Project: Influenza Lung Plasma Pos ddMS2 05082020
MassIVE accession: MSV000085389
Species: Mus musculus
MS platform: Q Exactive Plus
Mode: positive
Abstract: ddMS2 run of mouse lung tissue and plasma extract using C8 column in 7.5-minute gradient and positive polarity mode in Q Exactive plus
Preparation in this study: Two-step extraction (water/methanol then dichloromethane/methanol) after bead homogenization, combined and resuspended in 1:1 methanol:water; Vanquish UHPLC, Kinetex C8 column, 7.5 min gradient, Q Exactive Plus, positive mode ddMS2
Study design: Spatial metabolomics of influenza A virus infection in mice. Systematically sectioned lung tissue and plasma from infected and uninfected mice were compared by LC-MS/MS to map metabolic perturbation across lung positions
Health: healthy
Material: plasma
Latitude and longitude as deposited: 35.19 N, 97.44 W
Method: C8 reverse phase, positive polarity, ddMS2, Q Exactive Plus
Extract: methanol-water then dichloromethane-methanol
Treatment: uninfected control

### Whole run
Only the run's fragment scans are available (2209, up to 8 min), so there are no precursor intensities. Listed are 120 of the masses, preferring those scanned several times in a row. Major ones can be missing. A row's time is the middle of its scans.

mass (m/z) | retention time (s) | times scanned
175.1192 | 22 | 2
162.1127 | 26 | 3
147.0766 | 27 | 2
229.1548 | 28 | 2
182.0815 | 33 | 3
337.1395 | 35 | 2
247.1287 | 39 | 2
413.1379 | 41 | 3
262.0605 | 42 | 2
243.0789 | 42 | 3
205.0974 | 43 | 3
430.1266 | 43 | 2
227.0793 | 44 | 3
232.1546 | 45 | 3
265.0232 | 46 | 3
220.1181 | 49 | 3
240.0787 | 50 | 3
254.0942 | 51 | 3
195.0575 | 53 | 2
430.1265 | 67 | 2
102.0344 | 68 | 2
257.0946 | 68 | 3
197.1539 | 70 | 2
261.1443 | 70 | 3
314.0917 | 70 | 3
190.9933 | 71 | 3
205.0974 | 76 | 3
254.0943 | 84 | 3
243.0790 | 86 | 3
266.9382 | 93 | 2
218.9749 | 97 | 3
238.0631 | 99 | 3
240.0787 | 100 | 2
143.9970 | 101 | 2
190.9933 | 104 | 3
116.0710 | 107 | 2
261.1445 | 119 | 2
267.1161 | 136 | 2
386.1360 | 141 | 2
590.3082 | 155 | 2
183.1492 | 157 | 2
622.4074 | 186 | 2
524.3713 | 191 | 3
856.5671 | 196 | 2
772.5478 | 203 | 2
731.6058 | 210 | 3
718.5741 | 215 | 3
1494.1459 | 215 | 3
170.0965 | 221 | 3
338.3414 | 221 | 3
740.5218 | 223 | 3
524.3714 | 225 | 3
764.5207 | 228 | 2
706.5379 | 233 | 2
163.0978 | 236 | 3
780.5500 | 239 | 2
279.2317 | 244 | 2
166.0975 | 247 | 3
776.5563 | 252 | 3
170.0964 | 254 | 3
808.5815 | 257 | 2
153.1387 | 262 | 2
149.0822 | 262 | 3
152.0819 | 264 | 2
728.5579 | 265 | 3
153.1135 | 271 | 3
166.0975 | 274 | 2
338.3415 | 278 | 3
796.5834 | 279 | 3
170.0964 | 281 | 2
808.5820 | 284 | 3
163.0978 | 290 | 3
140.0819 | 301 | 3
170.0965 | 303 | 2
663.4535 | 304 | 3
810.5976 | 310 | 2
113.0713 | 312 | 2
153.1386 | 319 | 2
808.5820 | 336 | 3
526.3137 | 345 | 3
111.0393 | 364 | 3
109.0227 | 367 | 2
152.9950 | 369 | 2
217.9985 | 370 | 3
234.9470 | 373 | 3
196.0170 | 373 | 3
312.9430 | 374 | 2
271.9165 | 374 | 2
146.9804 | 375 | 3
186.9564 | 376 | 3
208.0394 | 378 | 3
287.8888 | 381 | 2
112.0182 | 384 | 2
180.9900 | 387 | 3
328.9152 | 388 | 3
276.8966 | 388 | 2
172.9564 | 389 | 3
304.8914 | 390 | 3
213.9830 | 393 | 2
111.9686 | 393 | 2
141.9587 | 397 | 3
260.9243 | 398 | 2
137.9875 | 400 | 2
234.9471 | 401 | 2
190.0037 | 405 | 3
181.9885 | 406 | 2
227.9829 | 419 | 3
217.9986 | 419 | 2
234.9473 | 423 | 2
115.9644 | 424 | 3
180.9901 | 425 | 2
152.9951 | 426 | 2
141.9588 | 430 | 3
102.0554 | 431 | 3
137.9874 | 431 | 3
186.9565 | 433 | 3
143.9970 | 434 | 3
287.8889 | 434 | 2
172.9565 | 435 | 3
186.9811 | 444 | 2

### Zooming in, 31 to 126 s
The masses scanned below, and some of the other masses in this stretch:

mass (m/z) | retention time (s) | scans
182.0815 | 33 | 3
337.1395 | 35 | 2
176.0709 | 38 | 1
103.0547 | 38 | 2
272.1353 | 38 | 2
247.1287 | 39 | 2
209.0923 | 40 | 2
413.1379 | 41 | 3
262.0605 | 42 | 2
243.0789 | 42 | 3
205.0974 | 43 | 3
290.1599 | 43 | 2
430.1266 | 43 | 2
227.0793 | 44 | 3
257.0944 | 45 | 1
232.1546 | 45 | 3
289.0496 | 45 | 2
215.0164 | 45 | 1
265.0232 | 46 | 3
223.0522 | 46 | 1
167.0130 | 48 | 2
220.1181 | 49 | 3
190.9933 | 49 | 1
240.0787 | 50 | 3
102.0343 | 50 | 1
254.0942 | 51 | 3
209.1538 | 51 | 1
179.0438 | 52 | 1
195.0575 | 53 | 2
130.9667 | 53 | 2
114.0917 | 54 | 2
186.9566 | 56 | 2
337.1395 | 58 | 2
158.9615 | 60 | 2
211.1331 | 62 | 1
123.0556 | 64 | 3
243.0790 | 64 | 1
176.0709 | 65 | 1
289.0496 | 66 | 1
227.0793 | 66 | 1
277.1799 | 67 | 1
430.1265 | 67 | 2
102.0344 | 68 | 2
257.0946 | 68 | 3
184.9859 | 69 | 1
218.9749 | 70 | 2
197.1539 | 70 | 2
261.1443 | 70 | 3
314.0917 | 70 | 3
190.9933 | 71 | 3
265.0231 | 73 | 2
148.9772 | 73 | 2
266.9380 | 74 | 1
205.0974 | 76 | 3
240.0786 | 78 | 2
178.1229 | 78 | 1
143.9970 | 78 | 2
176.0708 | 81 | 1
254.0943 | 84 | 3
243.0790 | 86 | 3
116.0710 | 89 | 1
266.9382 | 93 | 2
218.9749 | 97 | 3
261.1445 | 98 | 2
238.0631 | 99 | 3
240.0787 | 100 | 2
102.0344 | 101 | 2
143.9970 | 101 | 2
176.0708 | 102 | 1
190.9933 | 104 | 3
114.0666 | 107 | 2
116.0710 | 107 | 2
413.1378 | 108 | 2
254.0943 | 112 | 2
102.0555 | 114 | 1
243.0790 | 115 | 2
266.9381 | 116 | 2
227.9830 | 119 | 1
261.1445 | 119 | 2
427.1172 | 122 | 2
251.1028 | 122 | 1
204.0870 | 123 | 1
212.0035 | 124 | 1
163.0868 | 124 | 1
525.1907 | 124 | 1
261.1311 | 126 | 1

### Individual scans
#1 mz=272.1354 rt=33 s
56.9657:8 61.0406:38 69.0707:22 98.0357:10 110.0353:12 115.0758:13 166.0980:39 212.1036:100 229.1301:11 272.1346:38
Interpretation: Likely formula C10H17N5O4 ([M+H]+, ion C10H18N5O4+).
Fragment ions:
- m/z 272.1346 precursor
- m/z 229.1301 C9H17N4O3+ loss of HNCO
- m/z 212.1036 C9H14N3O3+ loss of CH4N2O
- m/z 166.0980 C8H12N3O+
- m/z 115.0758 C6H11O2+
- m/z 110.0353 C4H4N3O+
- m/z 98.0357 C3H4N3O+
- m/z 69.0707 C5H9+

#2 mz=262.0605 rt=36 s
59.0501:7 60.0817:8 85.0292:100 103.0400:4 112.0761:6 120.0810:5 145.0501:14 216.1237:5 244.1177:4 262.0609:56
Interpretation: Tentatively Hydroxynorketamine, NC1(c2ccccc2Cl)CCCC(O)C1=O (C12H14ClNO2, [M+Na]+). This ion alone may not settle the call.
Fragment ions:
- m/z 262.0609 precursor
- m/z 145.0501 C7H8NNaO+•
- m/z 120.0810 C8H10N+
- m/z 112.0761 C6H10NO+
- m/z 85.0292 C4H5O2+
- m/z 60.0817 C3H10N+
- m/z 59.0501 C3H7O+

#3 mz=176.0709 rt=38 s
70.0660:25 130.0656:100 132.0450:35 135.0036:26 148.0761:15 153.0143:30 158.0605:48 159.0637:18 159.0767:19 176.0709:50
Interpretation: Likely formula C10H9NO2 ([M+H]+, ion C10H10NO2+).
Structure candidates for C10H9NO2 [M+H]+, most likely first:
- 0.07 Indole-3-acetic acid, O=C(O)Cc1c[nH]c2ccccc12
- 0.03 7-hydroxy-4-methyl-1H-quinolin-2-one, Cc1cc(=O)[nH]c2cc(O)ccc12
- 0.90 other
Fragment ions:
- m/z 176.0709 precursor
- m/z 158.0605 C10H8NO+ loss of H2O
- m/z 148.0761 C9H10NO+ loss of CO
- m/z 132.0450 C8H6NO+ loss of C2H4O
- m/z 130.0656 C9H8N+ loss of CH2O2

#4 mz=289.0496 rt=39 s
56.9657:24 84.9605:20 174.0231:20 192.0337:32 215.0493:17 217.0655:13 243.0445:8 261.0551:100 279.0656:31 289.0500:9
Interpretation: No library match. Formula: undetermined. Neutral losses: CO to 261.0551, C2H2O3 to 215.0493.

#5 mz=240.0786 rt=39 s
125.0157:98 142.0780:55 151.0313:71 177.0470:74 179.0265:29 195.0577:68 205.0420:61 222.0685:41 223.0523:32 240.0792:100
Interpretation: [M+H]+ of C12H14ClNO2, probably Hydroxynorketamine, NC1(c2ccccc2Cl)CCCC(O)C1=O.
Structure candidates for C12H14ClNO2 [M+H]+, most likely first:
- 0.72 Hydroxynorketamine, NC1(c2ccccc2Cl)CCCC(O)C1=O
- 0.05 2-amino-2-(2-chlorophenyl)-5-hydroxycyclohexan-1-one, NC1(c2ccccc2Cl)CCC(O)CC1=O
- 0.23 other
Fragment ions:
- m/z 240.0792 precursor
- m/z 222.0685 C12H13ClNO+ loss of H2O
- m/z 205.0420 C12H10ClO+ loss of H2O + NH3
- m/z 195.0577 C11H12ClO+ loss of CH3NO
- m/z 179.0265 C10H8ClO+ loss of C2H7NO
- m/z 177.0470 C11H10Cl+ loss of CH5NO2
- m/z 151.0313 C9H8Cl+ loss of C3H7NO2
- m/z 142.0780 C11H10+•
- m/z 125.0157 C7H6Cl+ chlorobenzyl

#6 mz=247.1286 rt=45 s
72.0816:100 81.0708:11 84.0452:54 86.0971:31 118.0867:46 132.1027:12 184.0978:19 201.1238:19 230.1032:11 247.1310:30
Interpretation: Likely formula C10H18N2O5 ([M+H]+, ion C10H19N2O5+). Likely class: Carboxylic acids and derivatives.
Structure candidates for C10H18N2O5 [M+H]+, most likely first:
- 0.51 gamma-glutamylvaline, CC(C)C(NC(=O)CCC(N)C(=O)O)C(=O)O
- 0.05 2-amino-5-[[(1S)-1-carboxybutyl]amino]-5-oxopentanoic acid, CCCC(NC(=O)CCC(N)C(=O)O)C(=O)O
- 0.03 H-glu-val-oh, CC(C)C(NC(=O)C(N)CCC(=O)O)C(=O)O
- 0.41 other
Fragment ions:
- m/z 247.1310 precursor
- m/z 230.1032 C10H16NO5+ loss of NH3
- m/z 201.1238 C9H17N2O3+ loss of CH2O2
- m/z 184.0978 C9H14NO3+ loss of CH5NO2
- m/z 132.1027 C6H14NO2+
- m/z 118.0867 C5H12NO2+
- m/z 86.0971 C5H12N+
- m/z 84.0452 C4H6NO+
- m/z 81.0708 C6H9+
- m/z 72.0816 C4H10N+

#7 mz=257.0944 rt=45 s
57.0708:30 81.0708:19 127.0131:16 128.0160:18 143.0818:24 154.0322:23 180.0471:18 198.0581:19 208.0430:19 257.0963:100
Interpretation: Probably not a sample metabolite as such: iron adduct ion, FeC10H21N2O2+. This scan alone may not settle the call.

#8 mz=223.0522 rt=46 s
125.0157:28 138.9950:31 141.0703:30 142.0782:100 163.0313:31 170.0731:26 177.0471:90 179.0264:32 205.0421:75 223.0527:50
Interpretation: Elutes with scan 5, and together they fit one molecule, C12H14ClNO2, as [M+H]+ there and [M+H-NH3]+ here. The ion is then C12H12ClO2+.
Fragment ions:
- m/z 223.0527 precursor
- m/z 205.0421 C12H10ClO+ loss of H2O
- m/z 179.0264 C10H8ClO+ loss of C2H4O
- m/z 177.0471 C11H10Cl+ loss of CH2O2
- m/z 170.0731 C12H10O+•
- m/z 163.0313 C10H8Cl+ loss of C2H4O2
- m/z 142.0782 C11H10+•
- m/z 141.0703 C11H9+ loss of CH3ClO2
- m/z 138.9950 C7H4ClO+ loss of C5H8O
- m/z 125.0157 C7H6Cl+ loss of C5H6O2

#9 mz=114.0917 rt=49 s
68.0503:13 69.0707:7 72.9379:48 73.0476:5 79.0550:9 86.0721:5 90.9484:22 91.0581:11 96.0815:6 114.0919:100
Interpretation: Likely formula C6H11NO ([M+H]+, ion C6H12NO+).

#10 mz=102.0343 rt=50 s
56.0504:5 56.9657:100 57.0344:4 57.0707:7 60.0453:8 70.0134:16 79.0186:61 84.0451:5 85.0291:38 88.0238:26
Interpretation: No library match. Formula: undetermined.

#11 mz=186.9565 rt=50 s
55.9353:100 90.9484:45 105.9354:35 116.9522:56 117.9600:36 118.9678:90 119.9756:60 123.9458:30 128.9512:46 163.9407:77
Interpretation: Reads as inorganic or metal-containing ion.

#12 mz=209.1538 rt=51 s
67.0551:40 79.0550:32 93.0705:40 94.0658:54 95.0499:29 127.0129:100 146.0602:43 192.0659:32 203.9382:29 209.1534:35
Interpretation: Best ion formula, uncertain: C13H21O2+. This scan alone may not settle the call. Much of the strong signal is not assigned to this ion.

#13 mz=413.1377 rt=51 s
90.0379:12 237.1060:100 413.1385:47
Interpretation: Likely formula C18H24N2O7S ([M+H]+, ion C18H25N2O7S+). Likely class: Organooxygen compounds.
Structure candidates for C18H24N2O7S [M+H]+, most likely first:
- 0.28 Cc1cc(OC2OC(C(=O)O)C(O)C(O)C2O)cc(C)c1NC1=NCCCS1
- 0.26 Cc1ccc(OC2OC(C(=O)O)C(O)C(O)C2O)c(C)c1NC1=NCCCS1
- 0.46 other
Fragment ions:
- m/z 413.1385 precursor
- m/z 237.1060 C12H17N2OS+
- m/z 90.0379 C3H8NS+

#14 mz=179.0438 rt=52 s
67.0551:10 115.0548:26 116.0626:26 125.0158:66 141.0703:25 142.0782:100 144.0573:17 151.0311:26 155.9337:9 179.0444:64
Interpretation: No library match. Formula: undetermined.

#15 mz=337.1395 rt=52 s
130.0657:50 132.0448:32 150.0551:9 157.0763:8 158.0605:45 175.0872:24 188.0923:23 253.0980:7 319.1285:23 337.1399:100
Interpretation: Best ion formula, uncertain: C16H21N2O6+.
Fragment ions:
- m/z 337.1399 precursor
- m/z 253.0980 C15H13N2O2+
- m/z 188.0923 C8H14NO4+
- m/z 175.0872 C10H11N2O+
- m/z 158.0605 C10H8NO+
- m/z 157.0763 C10H9N2+
- m/z 150.0551 C8H8NO2+
- m/z 132.0448 C8H6NO+
- m/z 130.0657 C9H8N+

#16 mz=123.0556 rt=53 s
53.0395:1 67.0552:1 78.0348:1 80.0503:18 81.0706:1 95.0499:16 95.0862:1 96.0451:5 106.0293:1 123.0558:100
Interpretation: [M+H]+ of C6H6N2O; a weak lead is Nicotinamide, NC(=O)c1cccnc1 or something close to it. Likely class: Pyridines and derivatives.
Structure candidates for C6H6N2O [M+H]+, most likely first:
- 0.48 Nicotinamide, NC(=O)c1cccnc1
- 0.52 other
Fragment ions:
- m/z 123.0558 precursor
- m/z 106.0293 C6H4NO+ loss of NH3
- m/z 96.0451 C5H6NO+ loss of HCN
- m/z 80.0503 C5H6N+ loss of HNCO
- m/z 67.0552 C5H7+ loss of CN2O
- m/z 53.0395 C4H5+ loss of C2H2N2O

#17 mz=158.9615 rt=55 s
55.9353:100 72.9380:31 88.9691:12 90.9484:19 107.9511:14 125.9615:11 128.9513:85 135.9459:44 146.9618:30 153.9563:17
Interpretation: Reads as salt cluster ion.

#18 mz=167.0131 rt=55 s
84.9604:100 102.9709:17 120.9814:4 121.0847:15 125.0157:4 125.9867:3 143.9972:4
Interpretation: Reads as inorganic or metal-containing ion.

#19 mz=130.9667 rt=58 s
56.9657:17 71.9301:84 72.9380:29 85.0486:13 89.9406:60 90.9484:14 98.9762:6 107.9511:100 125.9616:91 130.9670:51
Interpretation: Reads as inorganic or metal-containing ion.

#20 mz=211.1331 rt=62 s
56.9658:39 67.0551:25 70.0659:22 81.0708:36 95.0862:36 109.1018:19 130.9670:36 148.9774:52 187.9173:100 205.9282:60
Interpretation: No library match. Formula: undetermined. Fragments with one fitting formula: 109.1018 C8H13+, 95.0862 C7H11+, 81.0708 C6H9+, 67.0551 C5H7+.

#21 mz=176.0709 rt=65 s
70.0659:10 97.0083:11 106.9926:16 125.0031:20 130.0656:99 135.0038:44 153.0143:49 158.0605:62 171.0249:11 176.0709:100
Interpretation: Likely formula C10H9NO2 ([M+H]+, ion C10H10NO2+).

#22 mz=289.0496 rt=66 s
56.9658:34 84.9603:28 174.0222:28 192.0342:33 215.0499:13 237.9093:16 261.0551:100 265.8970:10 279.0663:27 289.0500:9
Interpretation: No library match. Formula: undetermined. Neutral losses: CO to 261.0551, C2H2O3 to 215.0499.

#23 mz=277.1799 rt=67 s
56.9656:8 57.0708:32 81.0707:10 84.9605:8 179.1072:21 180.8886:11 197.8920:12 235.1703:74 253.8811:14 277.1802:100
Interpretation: Best ion formula, uncertain: C17H25O3+.
Structure candidates for C17H24O3 [M+H]+, most likely first:
- 0.46 (2,6-ditert-butyl-4-formylphenyl) acetate, CC(=O)Oc1c(C(C)(C)C)cc(C=O)cc1C(C)(C)C
- 0.54 other
Fragment ions:
- m/z 277.1802 precursor
- m/z 235.1703 C15H23O2+ loss of C2H2O
- m/z 179.1072 C11H15O2+ loss of C6H10O
- m/z 81.0707 C6H9+
- m/z 57.0708 C4H9+

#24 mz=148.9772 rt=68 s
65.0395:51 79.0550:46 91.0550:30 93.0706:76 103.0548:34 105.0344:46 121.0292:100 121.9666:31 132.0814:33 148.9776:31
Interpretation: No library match. Formula: undetermined. Neutral losses: HCN to 121.9666.

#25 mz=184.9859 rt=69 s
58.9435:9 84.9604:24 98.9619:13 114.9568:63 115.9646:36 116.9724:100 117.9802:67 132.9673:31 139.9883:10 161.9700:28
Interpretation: Reads as inorganic or metal-containing ion.

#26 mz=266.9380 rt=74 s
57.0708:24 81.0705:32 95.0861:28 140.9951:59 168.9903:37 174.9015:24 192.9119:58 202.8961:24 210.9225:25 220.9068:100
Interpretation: Reads as inorganic or metal-containing ion.

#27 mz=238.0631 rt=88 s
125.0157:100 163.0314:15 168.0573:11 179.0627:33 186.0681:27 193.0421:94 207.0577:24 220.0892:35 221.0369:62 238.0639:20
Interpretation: Ion formula C12H13ClNO2+; adduct and structure open.
Fragment ions:
- m/z 238.0639 precursor
- m/z 221.0369 C12H10ClO2+ loss of NH3
- m/z 193.0421 C11H10ClO+ loss of CH3NO
- m/z 186.0681 C12H10O2+•
- m/z 179.0627 C11H12Cl+ loss of CHNO2
- m/z 168.0573 C12H8O+•
- m/z 163.0314 C10H8Cl+ loss of C2H5NO2
- m/z 125.0157 C7H6Cl+

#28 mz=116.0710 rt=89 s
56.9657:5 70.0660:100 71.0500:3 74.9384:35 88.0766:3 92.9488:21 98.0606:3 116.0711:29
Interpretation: Proline, O=C(O)C1CCCN1; C5H9NO2, [M+H]+. No standard was run.
Structure candidates for C5H9NO2 [M+H]+, most likely first:
- 0.95 Proline, O=C(O)C1CCCN1
- 0.05 other
Fragment ions:
- m/z 116.0711 precursor
- m/z 70.0660 C4H8N+ pyrrolinium (proline/pyrrolidine immonium)

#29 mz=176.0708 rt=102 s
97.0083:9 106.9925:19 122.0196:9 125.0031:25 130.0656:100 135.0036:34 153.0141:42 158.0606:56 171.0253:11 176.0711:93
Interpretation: Likely formula C10H9NO2 ([M+H]+, ion C10H10NO2+).
Structure candidates for C10H9NO2 [M+H]+, most likely first:
- 0.07 Indole-3-acetic acid, O=C(O)Cc1c[nH]c2ccccc12
- 0.06 7-hydroxy-4-methyl-1H-quinolin-2-one, Cc1cc(=O)[nH]c2cc(O)ccc12
- 0.04 5-hydroxy-1,5-dihydro-1-benzazepin-2-one, O=C1C=CC(O)c2ccccc2N1
- 0.83 other
Fragment ions:
- m/z 176.0711 precursor
- m/z 158.0606 C10H8NO+ loss of H2O
- m/z 130.0656 C9H8N+ loss of CH2O2

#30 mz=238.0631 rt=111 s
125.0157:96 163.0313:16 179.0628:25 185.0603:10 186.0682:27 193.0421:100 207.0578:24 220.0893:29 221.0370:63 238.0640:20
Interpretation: Ion formula C12H13ClNO2+; adduct and structure open.
Fragment ions:
- m/z 238.0640 precursor
- m/z 221.0370 C12H10ClO2+ loss of NH3
- m/z 193.0421 C11H10ClO+ loss of CH3NO
- m/z 179.0628 C11H12Cl+ loss of CHNO2
- m/z 163.0313 C10H8Cl+ loss of C2H5NO2
- m/z 125.0157 C7H6Cl+

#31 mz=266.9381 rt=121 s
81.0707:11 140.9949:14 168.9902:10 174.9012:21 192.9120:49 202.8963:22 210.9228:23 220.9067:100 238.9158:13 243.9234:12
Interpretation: Reads as inorganic or metal-containing ion.

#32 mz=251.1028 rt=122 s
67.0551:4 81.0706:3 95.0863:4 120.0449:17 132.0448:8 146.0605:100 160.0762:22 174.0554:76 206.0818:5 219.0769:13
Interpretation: Ion formula C12H15N2O4+; adduct and structure open.
Fragment ions:
- m/z 219.0769 C11H11N2O3+ loss of CH4O
- m/z 206.0818 C11H12NO3+ loss of CH3NO
- m/z 174.0554 C10H8NO2+ loss of C2H7NO2
- m/z 160.0762 C10H10NO+ loss of C2H5NO3
- m/z 146.0605 C9H8NO+
- m/z 132.0448 C8H6NO+
- m/z 120.0449 C7H6NO+
- m/z 95.0863 C7H11+

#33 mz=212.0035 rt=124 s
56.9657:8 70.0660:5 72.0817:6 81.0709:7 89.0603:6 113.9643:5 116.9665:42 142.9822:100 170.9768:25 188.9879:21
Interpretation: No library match. Formula: undetermined.

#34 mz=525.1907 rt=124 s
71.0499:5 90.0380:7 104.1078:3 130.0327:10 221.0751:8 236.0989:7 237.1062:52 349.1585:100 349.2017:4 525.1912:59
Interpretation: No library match. Tentative formulas, best first: C24H33N2O9S+, score 0.17. Fragments with one fitting formula: 71.0499 C4H7O+.

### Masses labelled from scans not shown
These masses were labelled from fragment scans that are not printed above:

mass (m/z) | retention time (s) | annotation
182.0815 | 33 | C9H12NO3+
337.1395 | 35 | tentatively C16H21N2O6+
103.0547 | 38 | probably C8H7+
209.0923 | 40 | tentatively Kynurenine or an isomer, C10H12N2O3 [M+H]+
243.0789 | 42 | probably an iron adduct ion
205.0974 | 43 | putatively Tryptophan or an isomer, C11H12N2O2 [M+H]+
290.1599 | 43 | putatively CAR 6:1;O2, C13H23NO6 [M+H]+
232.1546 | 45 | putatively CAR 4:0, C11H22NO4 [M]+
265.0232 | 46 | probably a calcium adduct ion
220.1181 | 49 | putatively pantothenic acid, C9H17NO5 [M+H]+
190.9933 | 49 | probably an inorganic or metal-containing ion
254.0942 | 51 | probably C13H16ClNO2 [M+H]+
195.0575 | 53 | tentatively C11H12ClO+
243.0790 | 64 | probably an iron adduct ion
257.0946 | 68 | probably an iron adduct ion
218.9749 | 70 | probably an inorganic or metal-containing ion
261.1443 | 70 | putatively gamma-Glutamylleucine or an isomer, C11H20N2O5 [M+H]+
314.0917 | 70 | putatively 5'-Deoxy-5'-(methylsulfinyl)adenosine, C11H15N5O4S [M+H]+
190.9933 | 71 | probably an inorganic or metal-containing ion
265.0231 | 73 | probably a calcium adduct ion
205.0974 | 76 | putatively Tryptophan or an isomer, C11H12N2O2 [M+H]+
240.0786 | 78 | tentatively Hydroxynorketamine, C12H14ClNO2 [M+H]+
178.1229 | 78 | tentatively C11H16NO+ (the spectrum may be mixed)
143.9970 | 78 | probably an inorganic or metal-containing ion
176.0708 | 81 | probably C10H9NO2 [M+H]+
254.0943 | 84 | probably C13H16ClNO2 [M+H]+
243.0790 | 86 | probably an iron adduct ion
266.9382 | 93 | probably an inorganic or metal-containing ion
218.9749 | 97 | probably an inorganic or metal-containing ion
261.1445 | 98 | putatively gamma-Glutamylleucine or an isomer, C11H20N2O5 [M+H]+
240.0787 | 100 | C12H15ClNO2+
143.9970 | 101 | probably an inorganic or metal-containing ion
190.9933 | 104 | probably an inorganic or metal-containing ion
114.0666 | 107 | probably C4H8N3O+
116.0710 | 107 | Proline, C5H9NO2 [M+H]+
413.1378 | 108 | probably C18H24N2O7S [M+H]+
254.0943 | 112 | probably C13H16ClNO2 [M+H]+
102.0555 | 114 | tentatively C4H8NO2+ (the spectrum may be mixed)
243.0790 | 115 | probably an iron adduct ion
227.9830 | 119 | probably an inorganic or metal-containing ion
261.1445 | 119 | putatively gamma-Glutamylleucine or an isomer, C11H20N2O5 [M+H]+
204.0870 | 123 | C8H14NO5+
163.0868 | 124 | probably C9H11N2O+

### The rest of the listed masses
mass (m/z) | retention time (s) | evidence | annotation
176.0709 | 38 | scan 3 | probably C10H9NO2 [M+H]+
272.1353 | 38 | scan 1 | probably C10H17N5O4 [M+H]+
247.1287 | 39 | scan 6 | probably C10H18N2O5 [M+H]+
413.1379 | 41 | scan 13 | probably C18H24N2O7S [M+H]+
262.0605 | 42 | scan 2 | tentatively Hydroxynorketamine, C12H14ClNO2 [M+Na]+
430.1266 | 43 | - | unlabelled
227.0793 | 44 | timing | probably [M+Na]+ of the molecule that gives 205.0974 (putatively Tryptophan or an isomer)
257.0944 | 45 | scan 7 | probably an iron adduct ion
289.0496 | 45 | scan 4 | unlabelled
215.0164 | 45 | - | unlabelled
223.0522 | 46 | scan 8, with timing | probably [M+H-NH3]+ of the molecule that gives 240.0787 (likely Hydroxynorketamine)
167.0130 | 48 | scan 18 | probably an inorganic or metal-containing ion
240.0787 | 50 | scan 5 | likely Hydroxynorketamine, C12H14ClNO2 [M+H]+
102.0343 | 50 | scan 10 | unlabelled
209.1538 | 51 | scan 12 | tentatively C13H21O2+ (the spectrum may be mixed)
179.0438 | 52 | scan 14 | unlabelled
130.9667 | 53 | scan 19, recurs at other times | probably an inorganic or metal-containing ion (perhaps background, or a peak's tail)
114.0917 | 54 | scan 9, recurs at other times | probably C6H11NO [M+H]+ (perhaps background, or a peak's tail)
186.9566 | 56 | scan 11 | probably an inorganic or metal-containing ion
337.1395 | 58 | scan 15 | tentatively C16H21N2O6+
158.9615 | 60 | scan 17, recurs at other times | probably a salt cluster ion (perhaps background, or a peak's tail)
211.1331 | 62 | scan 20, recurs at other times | unlabelled (perhaps background, or a peak's tail)
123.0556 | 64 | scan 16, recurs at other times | tentatively Nicotinamide or an isomer, C6H6N2O [M+H]+ (perhaps background, or a peak's tail)
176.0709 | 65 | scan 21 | probably C10H9NO2 [M+H]+
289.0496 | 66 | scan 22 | unlabelled
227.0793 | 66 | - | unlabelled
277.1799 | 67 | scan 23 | tentatively C17H25O3+
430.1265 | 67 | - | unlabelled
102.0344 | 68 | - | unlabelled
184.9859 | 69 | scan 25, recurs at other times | probably an inorganic or metal-containing ion (perhaps background, or a peak's tail)
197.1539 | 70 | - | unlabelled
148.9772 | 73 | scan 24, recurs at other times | unlabelled (perhaps background, or a peak's tail)
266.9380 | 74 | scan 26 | probably an inorganic or metal-containing ion
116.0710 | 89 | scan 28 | Proline, C5H9NO2 [M+H]+
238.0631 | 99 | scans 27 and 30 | C12H13ClNO2+
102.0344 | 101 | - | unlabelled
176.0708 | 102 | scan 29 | probably C10H9NO2 [M+H]+
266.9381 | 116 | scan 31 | probably an inorganic or metal-containing ion
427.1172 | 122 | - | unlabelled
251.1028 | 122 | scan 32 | C12H15N2O4+
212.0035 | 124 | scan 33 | unlabelled
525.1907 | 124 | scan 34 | unlabelled
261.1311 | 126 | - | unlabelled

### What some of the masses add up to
- At 43 s, 2 masses probably come from one molecule, putatively Tryptophan or an isomer (C11H12N2O2): 205.0974 [M+H]+ and 227.0793 [M+Na]+.
- At 50 s, 2 masses probably come from one molecule, likely Hydroxynorketamine (C12H14ClNO2): 240.0787 [M+H]+ and 223.0522 [M+H-NH3]+.